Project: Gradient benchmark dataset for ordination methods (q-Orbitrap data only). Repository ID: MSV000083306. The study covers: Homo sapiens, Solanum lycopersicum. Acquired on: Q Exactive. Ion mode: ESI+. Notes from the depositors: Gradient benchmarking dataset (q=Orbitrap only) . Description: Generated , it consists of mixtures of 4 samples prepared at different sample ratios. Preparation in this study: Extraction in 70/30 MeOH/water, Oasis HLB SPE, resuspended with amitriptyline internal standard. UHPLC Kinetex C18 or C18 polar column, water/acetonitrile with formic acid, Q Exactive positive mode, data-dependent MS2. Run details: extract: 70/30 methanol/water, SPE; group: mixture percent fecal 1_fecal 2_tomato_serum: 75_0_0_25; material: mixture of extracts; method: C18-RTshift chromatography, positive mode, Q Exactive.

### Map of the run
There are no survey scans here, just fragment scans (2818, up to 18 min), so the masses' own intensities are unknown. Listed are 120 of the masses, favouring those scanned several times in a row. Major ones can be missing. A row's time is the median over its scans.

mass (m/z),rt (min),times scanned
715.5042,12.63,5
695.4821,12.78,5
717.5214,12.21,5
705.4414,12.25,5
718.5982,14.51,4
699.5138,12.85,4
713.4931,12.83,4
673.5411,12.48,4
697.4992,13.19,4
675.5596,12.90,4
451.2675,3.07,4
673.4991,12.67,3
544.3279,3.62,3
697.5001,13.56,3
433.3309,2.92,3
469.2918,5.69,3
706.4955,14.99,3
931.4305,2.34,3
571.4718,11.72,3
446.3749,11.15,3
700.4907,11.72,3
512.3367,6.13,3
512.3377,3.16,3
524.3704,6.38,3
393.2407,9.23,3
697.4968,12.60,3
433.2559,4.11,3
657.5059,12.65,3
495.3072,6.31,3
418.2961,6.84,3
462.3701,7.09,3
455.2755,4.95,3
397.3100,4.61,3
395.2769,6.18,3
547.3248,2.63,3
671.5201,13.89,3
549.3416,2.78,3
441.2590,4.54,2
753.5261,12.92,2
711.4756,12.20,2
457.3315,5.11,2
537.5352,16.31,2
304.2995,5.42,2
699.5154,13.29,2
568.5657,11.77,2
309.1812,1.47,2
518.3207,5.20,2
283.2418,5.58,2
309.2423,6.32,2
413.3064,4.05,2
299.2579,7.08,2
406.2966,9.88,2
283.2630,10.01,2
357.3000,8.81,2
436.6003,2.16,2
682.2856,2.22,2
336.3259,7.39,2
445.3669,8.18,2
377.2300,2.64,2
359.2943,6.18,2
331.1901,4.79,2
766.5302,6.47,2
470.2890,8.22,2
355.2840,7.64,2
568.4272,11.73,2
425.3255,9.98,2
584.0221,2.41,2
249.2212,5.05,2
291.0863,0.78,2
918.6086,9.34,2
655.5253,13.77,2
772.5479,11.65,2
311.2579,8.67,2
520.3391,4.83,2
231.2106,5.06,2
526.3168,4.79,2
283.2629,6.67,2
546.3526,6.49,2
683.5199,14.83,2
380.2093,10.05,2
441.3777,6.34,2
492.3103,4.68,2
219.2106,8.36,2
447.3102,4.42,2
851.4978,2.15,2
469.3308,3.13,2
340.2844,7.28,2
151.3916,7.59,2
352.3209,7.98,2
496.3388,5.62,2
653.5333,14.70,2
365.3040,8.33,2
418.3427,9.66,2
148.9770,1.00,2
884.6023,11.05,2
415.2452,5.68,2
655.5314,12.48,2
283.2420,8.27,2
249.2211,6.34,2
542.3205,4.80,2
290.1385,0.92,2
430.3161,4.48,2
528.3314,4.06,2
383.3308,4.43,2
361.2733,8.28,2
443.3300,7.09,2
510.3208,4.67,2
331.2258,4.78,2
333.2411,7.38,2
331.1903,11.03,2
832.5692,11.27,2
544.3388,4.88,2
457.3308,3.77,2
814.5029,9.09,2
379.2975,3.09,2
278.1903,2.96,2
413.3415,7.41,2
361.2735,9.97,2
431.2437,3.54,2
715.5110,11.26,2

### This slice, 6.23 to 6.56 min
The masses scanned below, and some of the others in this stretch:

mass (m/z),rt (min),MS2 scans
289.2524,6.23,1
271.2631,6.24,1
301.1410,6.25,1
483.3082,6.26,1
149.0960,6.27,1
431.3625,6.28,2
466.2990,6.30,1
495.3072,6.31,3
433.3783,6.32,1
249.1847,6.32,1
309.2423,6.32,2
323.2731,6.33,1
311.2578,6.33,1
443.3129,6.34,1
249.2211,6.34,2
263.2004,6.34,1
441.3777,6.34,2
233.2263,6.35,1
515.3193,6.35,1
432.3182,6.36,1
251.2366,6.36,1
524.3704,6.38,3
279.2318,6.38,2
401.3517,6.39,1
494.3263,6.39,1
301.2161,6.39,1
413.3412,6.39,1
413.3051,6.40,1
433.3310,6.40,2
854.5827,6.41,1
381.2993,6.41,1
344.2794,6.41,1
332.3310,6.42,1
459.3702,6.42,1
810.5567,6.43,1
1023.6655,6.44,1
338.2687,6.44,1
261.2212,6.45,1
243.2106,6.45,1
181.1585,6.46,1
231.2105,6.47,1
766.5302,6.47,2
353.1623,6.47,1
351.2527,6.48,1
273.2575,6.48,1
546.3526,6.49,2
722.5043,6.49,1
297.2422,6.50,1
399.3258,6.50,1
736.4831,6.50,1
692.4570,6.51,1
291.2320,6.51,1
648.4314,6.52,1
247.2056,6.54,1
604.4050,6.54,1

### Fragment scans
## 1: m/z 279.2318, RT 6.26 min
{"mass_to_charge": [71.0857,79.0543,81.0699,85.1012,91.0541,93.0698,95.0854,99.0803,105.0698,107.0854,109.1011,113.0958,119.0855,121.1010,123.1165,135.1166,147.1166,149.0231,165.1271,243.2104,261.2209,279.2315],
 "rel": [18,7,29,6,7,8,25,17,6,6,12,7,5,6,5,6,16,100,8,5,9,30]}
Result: Ion formula C18H31O2+; adduct and structure open. (p = 1.00). Likely class: Fatty Acyls. Possibly formed in the source.
Peak formulas, by exact mass: 279.2315 C18H31O2+ (precursor); 261.2209 C18H29O+ (H2O lost); 243.2104 C18H27+ (2 H2O lost); 165.1271 C11H17O+; 147.1166 C11H15+; 119.0855 C9H11+; 113.0958 C7H13O+; 109.1011 C8H13+; 107.0854 C8H11+; 105.0698 C8H9+; 99.0803 C6H11O+; 95.0854 C7H11+; 93.0698 C7H9+; 91.0541 C7H7+; 85.1012 C6H13+; 81.0699 C6H9+; 79.0543 C6H7+; 71.0857 C5H11+

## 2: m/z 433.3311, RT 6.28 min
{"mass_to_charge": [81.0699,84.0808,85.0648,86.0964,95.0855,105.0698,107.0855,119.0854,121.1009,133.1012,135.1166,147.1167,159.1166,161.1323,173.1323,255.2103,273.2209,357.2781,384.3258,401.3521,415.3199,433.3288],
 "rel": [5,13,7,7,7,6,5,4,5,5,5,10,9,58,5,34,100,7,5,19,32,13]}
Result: Mass differences fit H2O to 415.3199. Small ions: 161.1323 C12H17+, 159.1166 C12H15+, 147.1167 C11H15+, 107.0855 C8H11+, 105.0698 C8H9+, 95.0855 C7H11+, 86.0964 C5H12N+, 85.0648 C5H9O+, 84.0808 C5H10N+.

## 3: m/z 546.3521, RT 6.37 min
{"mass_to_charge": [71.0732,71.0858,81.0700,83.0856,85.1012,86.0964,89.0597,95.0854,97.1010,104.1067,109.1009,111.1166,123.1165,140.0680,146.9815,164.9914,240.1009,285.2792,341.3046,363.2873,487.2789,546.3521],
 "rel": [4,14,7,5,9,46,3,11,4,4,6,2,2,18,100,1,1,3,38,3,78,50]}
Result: Likely formula C26H54NO7P ([M+Na]+, ion C26H54NNaO7P+). (p = 0.98). Likely class: Glycerophospholipids.
Peak formulas, by exact mass: 546.3521 C26H54NNaO7P+ (precursor); 487.2789 C23H45NaO7P+ (C3H9N lost); 341.3046 C21H41O3+; 146.9815 C2H5NaO4P+; 140.0680 C5H11NNaO2+; 109.1009 C8H13+; 104.1067 C5H14NO+; 95.0854 C7H11+; 86.0964 C5H12N+; 85.1012 C6H13+; 83.0856 C6H11+; 81.0700 C6H9+; 71.0858 C5H11+

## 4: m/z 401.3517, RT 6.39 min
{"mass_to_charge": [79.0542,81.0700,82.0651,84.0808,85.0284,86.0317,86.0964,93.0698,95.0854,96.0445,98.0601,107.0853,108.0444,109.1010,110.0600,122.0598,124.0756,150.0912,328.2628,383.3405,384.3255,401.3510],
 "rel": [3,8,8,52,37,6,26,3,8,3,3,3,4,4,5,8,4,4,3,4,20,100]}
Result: Ion formula probably C26H45N2O+. (p = 0.72).
Peak formulas, by exact mass: 401.3510 C26H45N2O+ (precursor); 384.3255 C26H42NO+ (NH3 lost); 383.3405 C26H43N2+ (H2O lost); 328.2628 C22H34NO+ (C4H11N lost); 150.0912 C9H12NO+; 124.0756 C7H10NO+; 122.0598 C7H8NO+; 110.0600 C6H8NO+; 109.1010 C8H13+; 108.0444 C6H6NO+; 107.0853 C8H11+; 98.0601 C5H8NO+; 96.0445 C5H6NO+; 95.0854 C7H11+; 93.0698 C7H9+; 86.0964 C5H12N+; 84.0808 C5H10N+; 82.0651 C5H8N+; 81.0700 C6H9+; 79.0542 C6H7+

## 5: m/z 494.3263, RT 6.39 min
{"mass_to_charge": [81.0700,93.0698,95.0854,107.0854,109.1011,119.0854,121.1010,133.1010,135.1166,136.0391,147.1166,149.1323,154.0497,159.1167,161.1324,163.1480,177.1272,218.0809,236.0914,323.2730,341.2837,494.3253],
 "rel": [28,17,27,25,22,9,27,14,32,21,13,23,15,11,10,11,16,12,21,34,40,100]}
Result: Ion formula probably C31H44NO4+. (p = 0.81).
Peak formulas, by exact mass: 494.3253 C31H44NO4+ (precursor); 341.2837 C24H37O+; 323.2730 C24H35+; 236.0914 C12H14NO4+; 218.0809 C12H12NO3+; 177.1272 C12H17O+; 163.1480 C12H19+; 161.1324 C12H17+; 159.1167 C12H15+; 154.0497 C7H8NO3+; 149.1323 C11H17+; 147.1166 C11H15+; 136.0391 C7H6NO2+; 119.0854 C9H11+; 109.1011 C8H13+; 107.0854 C8H11+; 95.0854 C7H11+; 93.0698 C7H9+; 81.0700 C6H9+

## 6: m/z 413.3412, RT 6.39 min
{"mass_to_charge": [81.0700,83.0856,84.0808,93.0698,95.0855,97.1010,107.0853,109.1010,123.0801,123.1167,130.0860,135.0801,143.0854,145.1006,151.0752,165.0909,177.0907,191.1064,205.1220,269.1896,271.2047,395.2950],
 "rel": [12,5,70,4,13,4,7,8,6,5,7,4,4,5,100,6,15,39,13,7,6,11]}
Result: Small ions: 145.1006 C11H13+, 130.0860 C6H12NO2+, 123.0801 C8H11O+, 109.1010 C8H13+, 107.0853 C8H11+, 95.0855 C7H11+, 84.0808 C5H10N+, 83.0856 C6H11+, 81.0700 C6H9+. Often a marker: 84.0808 (lysine or pipecolate immonium); isomers are possible.

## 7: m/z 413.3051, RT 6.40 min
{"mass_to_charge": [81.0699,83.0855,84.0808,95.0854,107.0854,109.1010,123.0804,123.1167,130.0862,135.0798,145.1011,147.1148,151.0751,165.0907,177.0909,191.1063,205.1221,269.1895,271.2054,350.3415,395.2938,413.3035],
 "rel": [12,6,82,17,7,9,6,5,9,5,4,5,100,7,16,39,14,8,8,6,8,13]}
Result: Small ions: 130.0862 C6H12NO2+, 123.0804 C8H11O+, 109.1010 C8H13+, 107.0854 C8H11+, 95.0854 C7H11+, 84.0808 C5H10N+, 83.0855 C6H11+, 81.0699 C6H9+. Often a marker: 84.0808 (lysine or pipecolate immonium); isomers are possible.

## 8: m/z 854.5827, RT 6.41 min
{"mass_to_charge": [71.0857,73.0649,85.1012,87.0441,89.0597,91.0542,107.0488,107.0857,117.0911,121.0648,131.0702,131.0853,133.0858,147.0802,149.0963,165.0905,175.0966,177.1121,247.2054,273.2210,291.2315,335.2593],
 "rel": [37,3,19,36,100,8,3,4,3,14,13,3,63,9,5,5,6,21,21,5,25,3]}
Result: Tentatively CCCCCCCCCc1ccc(OCCOCCOCCOCCOCCOCCOCCOCCOCCOCCOCCOCCOCCOCCO)cc1 or a related isomer (C43H80O15, [M+NH4]+). (p = 0.52). Likely class: Phenol ethers.
Peak formulas, by exact mass: 291.2315 C19H31O2+; 273.2210 C19H29O+; 247.2054 C17H27O+; 177.1121 C8H17O4+; 175.0966 C8H15O4+; 165.0905 C10H13O2+; 149.0963 C10H13O+; 147.0802 C10H11O+; 131.0702 C6H11O3+; 121.0648 C8H9O+; 91.0542 C7H7+; 89.0597 C4H9O2+; 87.0441 C4H7O2+; 85.1012 C6H13+; 71.0857 C5H11+
Possible structures for C43H80O15 [M+NH4]+ (probability): CCCCCCCCCc1ccc(OCCOCCOCCOCCOCCOCCOCCOCCOCCOCCOCCOCCOCCOCCO)cc1 (0.18); CCC(C)CCC(CC)c1ccc(OCCOCCOCCOCCOCCOCCOCCOCCOCCOCCOCCOCCOCCOCCO)cc1 (0.06); CCCCCCC(C)(C)c1ccc(OCCOCCOCCOCCOCCOCCOCCOCCOCCOCCOCCOCCOCCOCCO)cc1 (0.04); none of these (0.72)

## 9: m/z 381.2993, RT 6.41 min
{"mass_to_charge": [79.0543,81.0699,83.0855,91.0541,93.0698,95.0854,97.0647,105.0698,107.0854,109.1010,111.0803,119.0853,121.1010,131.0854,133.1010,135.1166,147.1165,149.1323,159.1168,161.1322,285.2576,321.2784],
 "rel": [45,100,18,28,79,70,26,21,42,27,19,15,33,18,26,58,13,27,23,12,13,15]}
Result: Likely formula C23H40O4 ([M+H]+, ion C23H41O4+). (p = 0.74).
Peak formulas, by exact mass: 321.2784 C21H37O2+ (C2H4O2 lost); 285.2576 C21H33+; 161.1322 C12H17+; 159.1168 C12H15+; 149.1323 C11H17+; 147.1165 C11H15+; 131.0854 C10H11+; 119.0853 C9H11+; 111.0803 C7H11O+; 109.1010 C8H13+; 107.0854 C8H11+; 105.0698 C8H9+; 97.0647 C6H9O+; 95.0854 C7H11+; 93.0698 C7H9+; 91.0541 C7H7+; 83.0855 C6H11+; 81.0699 C6H9+; 79.0543 C6H7+

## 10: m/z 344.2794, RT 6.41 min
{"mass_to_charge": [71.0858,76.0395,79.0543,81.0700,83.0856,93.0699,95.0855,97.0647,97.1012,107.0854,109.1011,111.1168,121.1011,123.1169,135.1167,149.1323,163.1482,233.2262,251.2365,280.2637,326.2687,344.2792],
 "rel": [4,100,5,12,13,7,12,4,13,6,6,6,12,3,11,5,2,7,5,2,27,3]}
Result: Ion formula C19H38NO4+; adduct and structure open. (p = 1.00). Likely class: Carboxylic acids and derivatives.
Peak formulas, by exact mass: 344.2792 C19H38NO4+ (precursor); 326.2687 C19H36NO3+ (H2O lost); 251.2365 C17H31O+ (C2H7NO3 lost); 233.2262 C17H29+; 149.1323 C11H17+; 111.1168 C8H15+; 109.1011 C8H13+; 107.0854 C8H11+; 97.1012 C7H13+; 95.0855 C7H11+; 93.0699 C7H9+; 83.0856 C6H11+; 81.0700 C6H9+; 79.0543 C6H7+; 76.0395 C2H6NO2+; 71.0858 C5H11+

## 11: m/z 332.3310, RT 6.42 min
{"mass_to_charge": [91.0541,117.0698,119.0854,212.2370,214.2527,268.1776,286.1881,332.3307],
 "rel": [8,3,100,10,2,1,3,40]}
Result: Tentatively dodecyl-[(4-ethylphenyl)methyl]-dimethylazanium, CCCCCCCCCCCC[N+](C)(C)Cc1ccc(CC)cc1 or a related isomer (C23H42N, [M]+). (p = 0.52). Likely class: Benzene and substituted derivatives.
Peak formulas, by exact mass: 332.3307 C23H42N+ (precursor); 212.2370 C14H30N+; 119.0854 C9H11+; 91.0541 C7H7+
Possible structures for C23H42N [M]+ (probability): dodecyl-[(4-ethylphenyl)methyl]-dimethylazanium, CCCCCCCCCCCC[N+](C)(C)Cc1ccc(CC)cc1 (0.48); none of these (0.52)

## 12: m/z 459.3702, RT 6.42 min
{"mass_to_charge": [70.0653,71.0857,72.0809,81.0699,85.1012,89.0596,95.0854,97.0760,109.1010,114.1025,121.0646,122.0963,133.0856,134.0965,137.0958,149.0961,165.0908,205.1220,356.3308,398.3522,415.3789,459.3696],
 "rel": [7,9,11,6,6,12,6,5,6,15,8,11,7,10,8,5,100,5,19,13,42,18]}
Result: Small ions: 149.0961 C10H13O+, 137.0958 C9H13O+, 134.0965 C9H12N+, 122.0963 C8H12N+, 121.0646 C8H9O+, 114.1025 C5H12N3+, 109.1010 C8H13+, 95.0854 C7H11+, 89.0596 C4H9O2+, 85.1012 C6H13+, 81.0699 C6H9+, 72.0809 C4H10N+, 71.0857 C5H11+, 70.0653 C4H8N+.

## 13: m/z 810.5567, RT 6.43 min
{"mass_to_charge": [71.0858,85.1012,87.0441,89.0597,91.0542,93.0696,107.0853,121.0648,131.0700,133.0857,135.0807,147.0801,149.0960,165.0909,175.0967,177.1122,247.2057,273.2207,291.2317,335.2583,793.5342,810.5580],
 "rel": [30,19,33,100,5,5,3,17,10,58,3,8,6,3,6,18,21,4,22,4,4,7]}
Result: Tentatively CCCCCCCCCc1ccc(OCCOCCOCCOCCOCCOCCOCCOCCOCCOCCOCCOCCOCCO)cc1 or a related isomer (C41H76O14, [M+NH4]+). (p = 0.52).
Peak formulas, by exact mass: 810.5580 C41H80NO14+ (precursor); 335.2583 C21H35O3+; 291.2317 C19H31O2+; 273.2207 C19H29O+; 247.2057 C17H27O+; 177.1122 C8H17O4+; 175.0967 C8H15O4+; 149.0960 C10H13O+; 147.0801 C10H11O+; 131.0700 C6H11O3+; 121.0648 C8H9O+; 93.0696 C7H9+; 91.0542 C7H7+; 89.0597 C4H9O2+; 87.0441 C4H7O2+; 85.1012 C6H13+; 71.0858 C5H11+
Possible structures for C41H76O14 [M+NH4]+ (probability): CCCCCCCCCc1ccc(OCCOCCOCCOCCOCCOCCOCCOCCOCCOCCOCCOCCOCCO)cc1 (0.16); CCCCCCC(C)(C)c1ccc(OCCOCCOCCOCCOCCOCCOCCOCCOCCOCCOCCOCCOCCO)cc1 (0.05); CCC(C)CCC(CC)c1ccc(OCCOCCOCCOCCOCCOCCOCCOCCOCCOCCOCCOCCOCCO)cc1 (0.05); CCCCCC(C)(CC)c1ccc(OCCOCCOCCOCCOCCOCCOCCOCCOCCOCCOCCOCCOCCO)cc1 (0.03); none of these (0.71)

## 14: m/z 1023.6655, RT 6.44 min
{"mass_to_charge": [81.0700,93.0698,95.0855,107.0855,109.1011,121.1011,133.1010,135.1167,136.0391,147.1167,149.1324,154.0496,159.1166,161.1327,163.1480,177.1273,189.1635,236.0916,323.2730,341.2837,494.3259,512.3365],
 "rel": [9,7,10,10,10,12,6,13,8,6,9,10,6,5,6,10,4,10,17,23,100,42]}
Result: Ion formula C62H91N2O10+; adduct and structure open. (p = 0.93). Likely class: Steroids and steroid derivatives.
Peak formulas, by exact mass: 512.3365 C31H46NO5+; 494.3259 C31H44NO4+; 341.2837 C24H37O+; 323.2730 C24H35+; 236.0916 C12H14NO4+; 189.1635 C14H21+; 177.1273 C12H17O+; 163.1480 C12H19+; 161.1327 C12H17+; 159.1166 C12H15+; 154.0496 C7H8NO3+; 149.1324 C11H17+; 147.1167 C11H15+; 136.0391 C7H6NO2+; 109.1011 C8H13+; 107.0855 C8H11+; 95.0855 C7H11+; 93.0698 C7H9+; 81.0700 C6H9+

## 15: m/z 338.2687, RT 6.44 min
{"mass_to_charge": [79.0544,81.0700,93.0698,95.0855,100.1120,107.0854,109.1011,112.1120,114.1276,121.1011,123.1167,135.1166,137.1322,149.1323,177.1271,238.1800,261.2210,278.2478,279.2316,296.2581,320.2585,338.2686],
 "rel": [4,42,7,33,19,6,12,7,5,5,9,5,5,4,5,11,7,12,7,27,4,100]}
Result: Ion formula C20H36NO3+; adduct and structure open. (p = 1.00).
Peak formulas, by exact mass: 338.2686 C20H36NO3+ (precursor); 320.2585 C20H34NO2+ (H2O lost); 296.2581 C18H34NO2+ (C2H2O lost); 279.2316 C18H31O2+ (C2H5NO lost); 278.2478 C18H32NO+ (C2H4O2 lost); 261.2210 C18H29O+ (C2H7NO2 lost); 238.1800 C14H24NO2+; 177.1271 C12H17O+; 149.1323 C11H17+; 137.1322 C10H17+; 114.1276 C7H16N+; 112.1120 C7H14N+; 109.1011 C8H13+; 107.0854 C8H11+; 100.1120 C6H14N+; 95.0855 C7H11+; 93.0698 C7H9+; 81.0700 C6H9+; 79.0544 C6H7+

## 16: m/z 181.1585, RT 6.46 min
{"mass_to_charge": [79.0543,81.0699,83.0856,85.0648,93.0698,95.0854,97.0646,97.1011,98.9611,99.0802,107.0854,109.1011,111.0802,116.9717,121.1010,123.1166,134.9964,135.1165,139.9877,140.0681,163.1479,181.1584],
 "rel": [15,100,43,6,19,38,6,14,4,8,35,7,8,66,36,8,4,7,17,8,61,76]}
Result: Likely formula C12H22O2 ([M+H-H2O]+, ion C12H21O+). (p = 0.73).
Peak formulas, by exact mass: 181.1584 C12H21O+ (precursor); 163.1479 C12H19+ (H2O lost); 111.0802 C7H11O+ (C5H10 lost); 109.1011 C8H13+ (C4H8O lost); 107.0854 C8H11+ (C4H10O lost); 99.0802 C6H11O+ (C6H10 lost); 97.1011 C7H13+ (C5H8O lost); 97.0646 C6H9O+ (C6H12 lost); 95.0854 C7H11+ (C5H10O lost); 93.0698 C7H9+ (C5H12O lost); 85.0648 C5H9O+ (C7H12 lost); 83.0856 C6H11+ (C6H10O lost); 81.0699 C6H9+; 79.0543 C6H7+

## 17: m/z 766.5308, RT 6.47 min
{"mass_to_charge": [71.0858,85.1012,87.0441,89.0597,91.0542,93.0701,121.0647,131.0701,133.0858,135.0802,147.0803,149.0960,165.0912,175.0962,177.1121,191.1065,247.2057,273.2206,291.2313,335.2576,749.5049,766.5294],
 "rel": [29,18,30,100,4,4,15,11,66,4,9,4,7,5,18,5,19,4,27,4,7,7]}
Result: Tentatively CCCCCCCCCc1ccc(OCCOCCOCCOCCOCCOCCOCCOCCOCCOCCOCCOCCO)cc1 or a related isomer (C39H72O13, [M+NH4]+). (p = 0.52).
Peak formulas, by exact mass: 766.5294 C39H76NO13+ (precursor); 749.5049 C39H73O13+ (NH3 lost); 335.2576 C21H35O3+; 291.2313 C19H31O2+; 247.2057 C17H27O+; 191.1065 C12H15O2+; 177.1121 C8H17O4+; 175.0962 C8H15O4+; 165.0912 C10H13O2+; 149.0960 C10H13O+; 147.0803 C10H11O+; 135.0802 C9H11O+; 131.0701 C6H11O3+; 121.0647 C8H9O+; 91.0542 C7H7+; 89.0597 C4H9O2+; 87.0441 C4H7O2+; 85.1012 C6H13+; 71.0858 C5H11+
Possible structures for C39H72O13 [M+NH4]+ (probability): CCCCCCCCCc1ccc(OCCOCCOCCOCCOCCOCCOCCOCCOCCOCCOCCOCCO)cc1 (0.23); CCCCCCC(C)(C)c1ccc(OCCOCCOCCOCCOCCOCCOCCOCCOCCOCCOCCOCCO)cc1 (0.04); none of these (0.73)

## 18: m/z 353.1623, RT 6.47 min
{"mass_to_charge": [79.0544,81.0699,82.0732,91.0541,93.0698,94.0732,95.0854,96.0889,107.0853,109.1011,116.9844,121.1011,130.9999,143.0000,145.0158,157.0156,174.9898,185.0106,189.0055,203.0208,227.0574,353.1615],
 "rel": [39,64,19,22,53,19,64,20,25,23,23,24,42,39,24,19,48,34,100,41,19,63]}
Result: Tentative formulas, best first: C17H26N2O4P+, score 0.40. Small ions: 109.1011 C8H13+, 107.0853 C8H11+, 95.0854 C7H11+, 93.0698 C7H9+, 91.0541 C7H7+, 81.0699 C6H9+, 79.0544 C6H7+. Often a marker: 91.0541 (benzyl or tropylium); isomers are possible.

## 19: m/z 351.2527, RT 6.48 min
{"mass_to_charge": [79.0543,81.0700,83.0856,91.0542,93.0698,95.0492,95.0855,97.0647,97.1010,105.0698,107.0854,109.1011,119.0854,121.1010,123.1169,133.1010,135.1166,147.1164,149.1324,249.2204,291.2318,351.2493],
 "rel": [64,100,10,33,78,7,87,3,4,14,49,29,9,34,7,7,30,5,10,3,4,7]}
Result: Ion formula C21H35O4+; adduct and structure open. (p = 0.96).
Peak formulas, by exact mass: 351.2493 C21H35O4+ (precursor); 149.1324 C11H17+; 147.1164 C11H15+; 119.0854 C9H11+; 109.1011 C8H13+; 107.0854 C8H11+; 105.0698 C8H9+; 97.1010 C7H13+; 95.0855 C7H11+; 95.0492 C6H7O+; 93.0698 C7H9+; 91.0542 C7H7+; 83.0856 C6H11+; 81.0700 C6H9+; 79.0543 C6H7+

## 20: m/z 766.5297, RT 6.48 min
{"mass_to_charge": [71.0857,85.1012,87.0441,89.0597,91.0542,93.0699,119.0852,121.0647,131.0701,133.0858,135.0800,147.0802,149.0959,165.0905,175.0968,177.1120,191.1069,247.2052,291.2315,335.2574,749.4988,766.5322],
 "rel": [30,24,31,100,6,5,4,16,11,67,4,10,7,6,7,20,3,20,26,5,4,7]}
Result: Tentatively CCCCCCCCCc1ccc(OCCOCCOCCOCCOCCOCCOCCOCCOCCOCCOCCOCCO)cc1 or a related isomer (C39H72O13, [M+NH4]+). (p = 0.52).
Peak formulas, by exact mass: 766.5322 C39H76NO13+ (precursor); 335.2574 C21H35O3+; 291.2315 C19H31O2+; 247.2052 C17H27O+; 177.1120 C8H17O4+; 175.0968 C8H15O4+; 165.0905 C10H13O2+; 149.0959 C10H13O+; 147.0802 C10H11O+; 131.0701 C6H11O3+; 121.0647 C8H9O+; 119.0852 C9H11+; 93.0699 C7H9+; 91.0542 C7H7+; 89.0597 C4H9O2+; 87.0441 C4H7O2+; 85.1012 C6H13+; 71.0857 C5H11+
Possible structures for C39H72O13 [M+NH4]+ (probability): CCCCCCCCCc1ccc(OCCOCCOCCOCCOCCOCCOCCOCCOCCOCCOCCOCCO)cc1 (0.23); CCCCCCC(C)(C)c1ccc(OCCOCCOCCOCCOCCOCCOCCOCCOCCOCCOCCOCCO)cc1 (0.04); none of these (0.73)

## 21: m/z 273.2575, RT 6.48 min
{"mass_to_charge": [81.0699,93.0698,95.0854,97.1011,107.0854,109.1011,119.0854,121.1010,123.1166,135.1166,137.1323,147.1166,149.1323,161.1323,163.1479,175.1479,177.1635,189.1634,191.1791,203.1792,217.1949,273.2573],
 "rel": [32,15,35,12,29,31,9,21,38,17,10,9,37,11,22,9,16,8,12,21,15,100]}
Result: Ion formula C20H33+; adduct and structure open. (p = 1.00).
Peak formulas, by exact mass: 273.2573 C20H33+ (precursor); 217.1949 C16H25+ (C4H8 lost); 203.1792 C15H23+ (C5H10 lost); 191.1791 C14H23+ (C6H10 lost); 189.1634 C14H21+ (C6H12 lost); 177.1635 C13H21+ (C7H12 lost); 175.1479 C13H19+ (C7H14 lost); 163.1479 C12H19+; 161.1323 C12H17+; 149.1323 C11H17+; 147.1166 C11H15+; 137.1323 C10H17+; 119.0854 C9H11+; 109.1011 C8H13+; 107.0854 C8H11+; 97.1011 C7H13+; 95.0854 C7H11+; 93.0698 C7H9+; 81.0699 C6H9+

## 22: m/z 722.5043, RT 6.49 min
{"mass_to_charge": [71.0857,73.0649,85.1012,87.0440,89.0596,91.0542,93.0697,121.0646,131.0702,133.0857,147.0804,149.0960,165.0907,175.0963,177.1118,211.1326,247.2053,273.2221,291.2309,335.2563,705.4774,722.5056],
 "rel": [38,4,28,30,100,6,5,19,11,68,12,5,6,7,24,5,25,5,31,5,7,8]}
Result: Tentatively CCCCCCCCCc1ccc(OCCOCCOCCOCCOCCOCCOCCOCCOCCOCCOCCO)cc1 or a related isomer (C37H68O12, [M+NH4]+). (p = 0.52). Likely class: Phenol ethers.
Peak formulas, by exact mass: 722.5056 C37H72NO12+ (precursor); 705.4774 C37H69O12+ (NH3 lost); 291.2309 C19H31O2+; 247.2053 C17H27O+; 211.1326 C12H19O3+; 177.1118 C8H17O4+; 175.0963 C8H15O4+; 165.0907 C10H13O2+; 149.0960 C10H13O+; 147.0804 C10H11O+; 131.0702 C6H11O3+; 121.0646 C8H9O+; 93.0697 C7H9+; 91.0542 C7H7+; 89.0596 C4H9O2+; 87.0440 C4H7O2+; 85.1012 C6H13+; 73.0649 C4H9O+; 71.0857 C5H11+
Possible structures for C37H68O12 [M+NH4]+ (probability): CCCCCCCCCc1ccc(OCCOCCOCCOCCOCCOCCOCCOCCOCCOCCOCCO)cc1 (0.25); CCCCCCC(C)(C)c1ccc(OCCOCCOCCOCCOCCOCCOCCOCCOCCOCCOCCO)cc1 (0.11); CCC(C)CCC(CC)c1ccc(OCCOCCOCCOCCOCCOCCOCCOCCOCCOCCOCCO)cc1 (0.06); none of these (0.58)

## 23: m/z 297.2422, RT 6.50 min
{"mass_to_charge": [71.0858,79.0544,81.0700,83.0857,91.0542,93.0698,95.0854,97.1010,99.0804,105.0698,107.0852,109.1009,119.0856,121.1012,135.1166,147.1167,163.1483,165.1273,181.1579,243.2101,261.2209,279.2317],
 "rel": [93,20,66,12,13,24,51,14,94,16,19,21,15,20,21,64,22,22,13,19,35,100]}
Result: Ion formula C18H33O3+; adduct and structure open. (p = 1.00).
Peak formulas, by exact mass: 279.2317 C18H31O2+ (H2O lost); 261.2209 C18H29O+ (2 H2O lost); 243.2101 C18H27+ (3 H2O lost); 181.1579 C12H21O+; 165.1273 C11H17O+; 163.1483 C12H19+; 147.1167 C11H15+; 119.0856 C9H11+; 109.1009 C8H13+; 107.0852 C8H11+; 105.0698 C8H9+; 99.0804 C6H11O+; 97.1010 C7H13+; 95.0854 C7H11+; 93.0698 C7H9+; 91.0542 C7H7+; 83.0857 C6H11+; 81.0700 C6H9+; 79.0544 C6H7+; 71.0858 C5H11+

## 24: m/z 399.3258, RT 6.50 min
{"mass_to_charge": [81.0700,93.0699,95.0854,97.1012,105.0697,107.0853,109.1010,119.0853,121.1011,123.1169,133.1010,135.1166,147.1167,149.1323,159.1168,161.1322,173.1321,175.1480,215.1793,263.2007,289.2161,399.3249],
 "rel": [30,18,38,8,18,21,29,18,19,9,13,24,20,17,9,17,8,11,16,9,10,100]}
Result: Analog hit: ChenoDeoxyCholic acid | CC(CCC(=O)O)C1CCC2C3C(O)CC4CC(O)CCC4(C)C3CCC12C | [M+H-2H2O]+ | delta +42.0470 | +C3H6. 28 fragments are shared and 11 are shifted. Ion formula C27H43O2+.
Peak formulas, by exact mass: 399.3249 C27H43O2+ (precursor); 289.2161 C19H29O2+; 263.2007 C17H27O2+; 215.1793 C16H23+; 175.1480 C13H19+; 173.1321 C13H17+; 161.1322 C12H17+; 159.1168 C12H15+; 149.1323 C11H17+; 147.1167 C11H15+; 119.0853 C9H11+; 109.1010 C8H13+; 107.0853 C8H11+; 105.0697 C8H9+; 97.1012 C7H13+; 95.0854 C7H11+; 93.0699 C7H9+; 81.0700 C6H9+

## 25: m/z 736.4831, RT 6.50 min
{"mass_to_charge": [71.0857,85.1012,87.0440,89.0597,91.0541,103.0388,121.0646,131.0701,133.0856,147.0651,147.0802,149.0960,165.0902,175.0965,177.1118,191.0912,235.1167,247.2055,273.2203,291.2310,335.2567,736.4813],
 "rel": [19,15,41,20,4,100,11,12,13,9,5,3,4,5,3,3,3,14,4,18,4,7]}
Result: Tentatively CCCCCCCCCc1ccc(OCCOCCOCCOCCOCCOCCOCCOCCOCCOCCOCC(=O)O)cc1 or a related isomer (C37H66O13, [M+NH4]+). (p = 0.53). Likely class: Phenol ethers.
Peak formulas, by exact mass: 736.4813 C37H70NO13+ (precursor); 291.2310 C19H31O2+; 247.2055 C17H27O+; 175.0965 C8H15O4+; 165.0902 C10H13O2+; 147.0802 C10H11O+; 147.0651 C6H11O4+; 131.0701 C6H11O3+; 121.0646 C8H9O+; 103.0388 C4H7O3+; 89.0597 C4H9O2+; 87.0440 C4H7O2+; 85.1012 C6H13+; 71.0857 C5H11+
Possible structures for C37H66O13 [M+NH4]+ (probability): CCCCCCCCCc1ccc(OCCOCCOCCOCCOCCOCCOCCOCCOCCOCCOCC(=O)O)cc1 (0.33); CCC(C)CCC(CC)c1ccc(OCCOCCOCCOCCOCCOCCOCCOCCOCCOCCOCC(=O)O)cc1 (0.07); none of these (0.60)

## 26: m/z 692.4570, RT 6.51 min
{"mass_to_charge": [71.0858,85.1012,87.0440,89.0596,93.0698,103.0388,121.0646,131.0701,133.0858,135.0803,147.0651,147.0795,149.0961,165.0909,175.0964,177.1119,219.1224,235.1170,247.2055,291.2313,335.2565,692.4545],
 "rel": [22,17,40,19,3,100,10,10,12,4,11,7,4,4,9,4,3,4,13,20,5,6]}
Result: Tentatively CCCCCCCCCc1ccc(OCCOCCOCCOCCOCCOCCOCCOCCOCCOCC(=O)O)cc1 or a related isomer (C35H62O12, [M+NH4]+). (p = 0.53).
Peak formulas, by exact mass: 692.4545 C35H66NO12+ (precursor); 291.2313 C19H31O2+; 247.2055 C17H27O+; 235.1170 C10H19O6+; 177.1119 C8H17O4+; 175.0964 C8H15O4+; 165.0909 C10H13O2+; 147.0795 C10H11O+; 147.0651 C6H11O4+; 131.0701 C6H11O3+; 121.0646 C8H9O+; 103.0388 C4H7O3+; 89.0596 C4H9O2+; 87.0440 C4H7O2+; 85.1012 C6H13+; 71.0858 C5H11+
Possible structures for C35H62O12 [M+NH4]+ (probability): CCCCCCCCCc1ccc(OCCOCCOCCOCCOCCOCCOCCOCCOCCOCC(=O)O)cc1 (0.31); CCC(C)CCC(CC)c1ccc(OCCOCCOCCOCCOCCOCCOCCOCCOCCOCC(=O)O)cc1 (0.06); none of these (0.63)

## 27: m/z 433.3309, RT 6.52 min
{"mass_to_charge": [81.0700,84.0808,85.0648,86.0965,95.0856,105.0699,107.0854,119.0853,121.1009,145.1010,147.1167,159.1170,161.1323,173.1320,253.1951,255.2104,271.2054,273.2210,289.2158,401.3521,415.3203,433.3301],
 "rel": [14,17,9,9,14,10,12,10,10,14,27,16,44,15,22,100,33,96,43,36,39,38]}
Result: Mass differences fit H2O to 415.3203. Small ions: 173.1320 C13H17+, 161.1323 C12H17+, 159.1170 C12H15+, 147.1167 C11H15+, 145.1010 C11H13+, 119.0853 C9H11+, 107.0854 C8H11+, 105.0699 C8H9+, 95.0856 C7H11+, 86.0965 C5H12N+, 85.0648 C5H9O+, 84.0808 C5H10N+, 81.0700 C6H9+. Often a marker: 84.0808 (lysine or pipecolate immonium); isomers are possible.

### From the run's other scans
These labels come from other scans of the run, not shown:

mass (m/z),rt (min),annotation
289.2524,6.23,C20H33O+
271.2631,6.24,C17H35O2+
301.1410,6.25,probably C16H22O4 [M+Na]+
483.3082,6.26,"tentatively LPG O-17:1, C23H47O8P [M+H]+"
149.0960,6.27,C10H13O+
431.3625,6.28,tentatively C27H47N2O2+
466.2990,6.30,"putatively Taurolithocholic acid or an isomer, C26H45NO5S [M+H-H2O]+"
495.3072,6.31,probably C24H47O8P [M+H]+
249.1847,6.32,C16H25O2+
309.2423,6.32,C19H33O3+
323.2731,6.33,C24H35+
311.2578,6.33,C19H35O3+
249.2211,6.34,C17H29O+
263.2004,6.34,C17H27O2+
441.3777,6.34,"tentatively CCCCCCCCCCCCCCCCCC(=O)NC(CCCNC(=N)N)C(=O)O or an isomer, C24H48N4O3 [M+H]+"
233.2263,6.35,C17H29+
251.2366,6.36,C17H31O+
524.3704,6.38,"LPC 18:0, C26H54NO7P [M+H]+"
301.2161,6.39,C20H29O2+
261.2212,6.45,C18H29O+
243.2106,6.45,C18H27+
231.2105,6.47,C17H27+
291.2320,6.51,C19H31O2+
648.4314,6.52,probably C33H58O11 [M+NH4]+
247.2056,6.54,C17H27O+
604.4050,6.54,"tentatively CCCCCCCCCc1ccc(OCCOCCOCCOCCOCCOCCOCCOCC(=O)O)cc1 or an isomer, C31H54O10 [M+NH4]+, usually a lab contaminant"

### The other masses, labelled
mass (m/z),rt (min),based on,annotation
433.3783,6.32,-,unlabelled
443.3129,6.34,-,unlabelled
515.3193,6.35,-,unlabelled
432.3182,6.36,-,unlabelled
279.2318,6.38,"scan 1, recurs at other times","C18H31O2+ (perhaps background, or a peak's tail)"
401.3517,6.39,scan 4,tentatively C26H45N2O+
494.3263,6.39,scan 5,tentatively C31H44NO4+
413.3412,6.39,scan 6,unlabelled
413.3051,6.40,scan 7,unlabelled
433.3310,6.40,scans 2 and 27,unlabelled
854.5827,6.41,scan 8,"tentatively CCCCCCCCCc1ccc(OCCOCCOCCOCCOCCOCCOCCOCCOCCOCCOCCOCCOCCOCCO)cc1 or an isomer, C43H80O15 [M+NH4]+, usually a lab contaminant"
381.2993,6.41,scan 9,probably C23H40O4 [M+H]+
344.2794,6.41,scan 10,C19H38NO4+
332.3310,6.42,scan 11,"tentatively dodecyl-[(4-ethylphenyl)methyl]-dimethylazanium or an isomer, C23H42N [M]+, usually a lab contaminant"
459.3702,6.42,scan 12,unlabelled
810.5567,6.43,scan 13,"tentatively CCCCCCCCCc1ccc(OCCOCCOCCOCCOCCOCCOCCOCCOCCOCCOCCOCCOCCO)cc1 or an isomer, C41H76O14 [M+NH4]+, usually a lab contaminant"
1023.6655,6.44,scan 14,C62H91N2O10+
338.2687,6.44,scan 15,C20H36NO3+
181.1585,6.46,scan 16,probably C12H22O2 [M+H-H2O]+
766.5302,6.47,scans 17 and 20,"tentatively CCCCCCCCCc1ccc(OCCOCCOCCOCCOCCOCCOCCOCCOCCOCCOCCOCCO)cc1 or an isomer, C39H72O13 [M+NH4]+, usually a lab contaminant"
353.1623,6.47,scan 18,unlabelled
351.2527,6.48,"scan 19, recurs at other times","C21H35O4+ (perhaps background, or a peak's tail)"
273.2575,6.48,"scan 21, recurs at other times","C20H33+ (perhaps background, or a peak's tail)"
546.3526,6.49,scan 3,probably C26H54NO7P [M+Na]+
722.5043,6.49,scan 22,"tentatively CCCCCCCCCc1ccc(OCCOCCOCCOCCOCCOCCOCCOCCOCCOCCOCCO)cc1 or an isomer, C37H68O12 [M+NH4]+, usually a lab contaminant"
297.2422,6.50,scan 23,C18H33O3+
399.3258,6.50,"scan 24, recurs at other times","C27H43O2+ (perhaps background, or a peak's tail)"
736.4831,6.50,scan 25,"tentatively CCCCCCCCCc1ccc(OCCOCCOCCOCCOCCOCCOCCOCCOCCOCCOCC(=O)O)cc1 or an isomer, C37H66O13 [M+NH4]+, usually a lab contaminant"
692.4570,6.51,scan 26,"tentatively CCCCCCCCCc1ccc(OCCOCCOCCOCCOCCOCCOCCOCCOCCOCC(=O)O)cc1 or an isomer, C35H62O12 [M+NH4]+, usually a lab contaminant"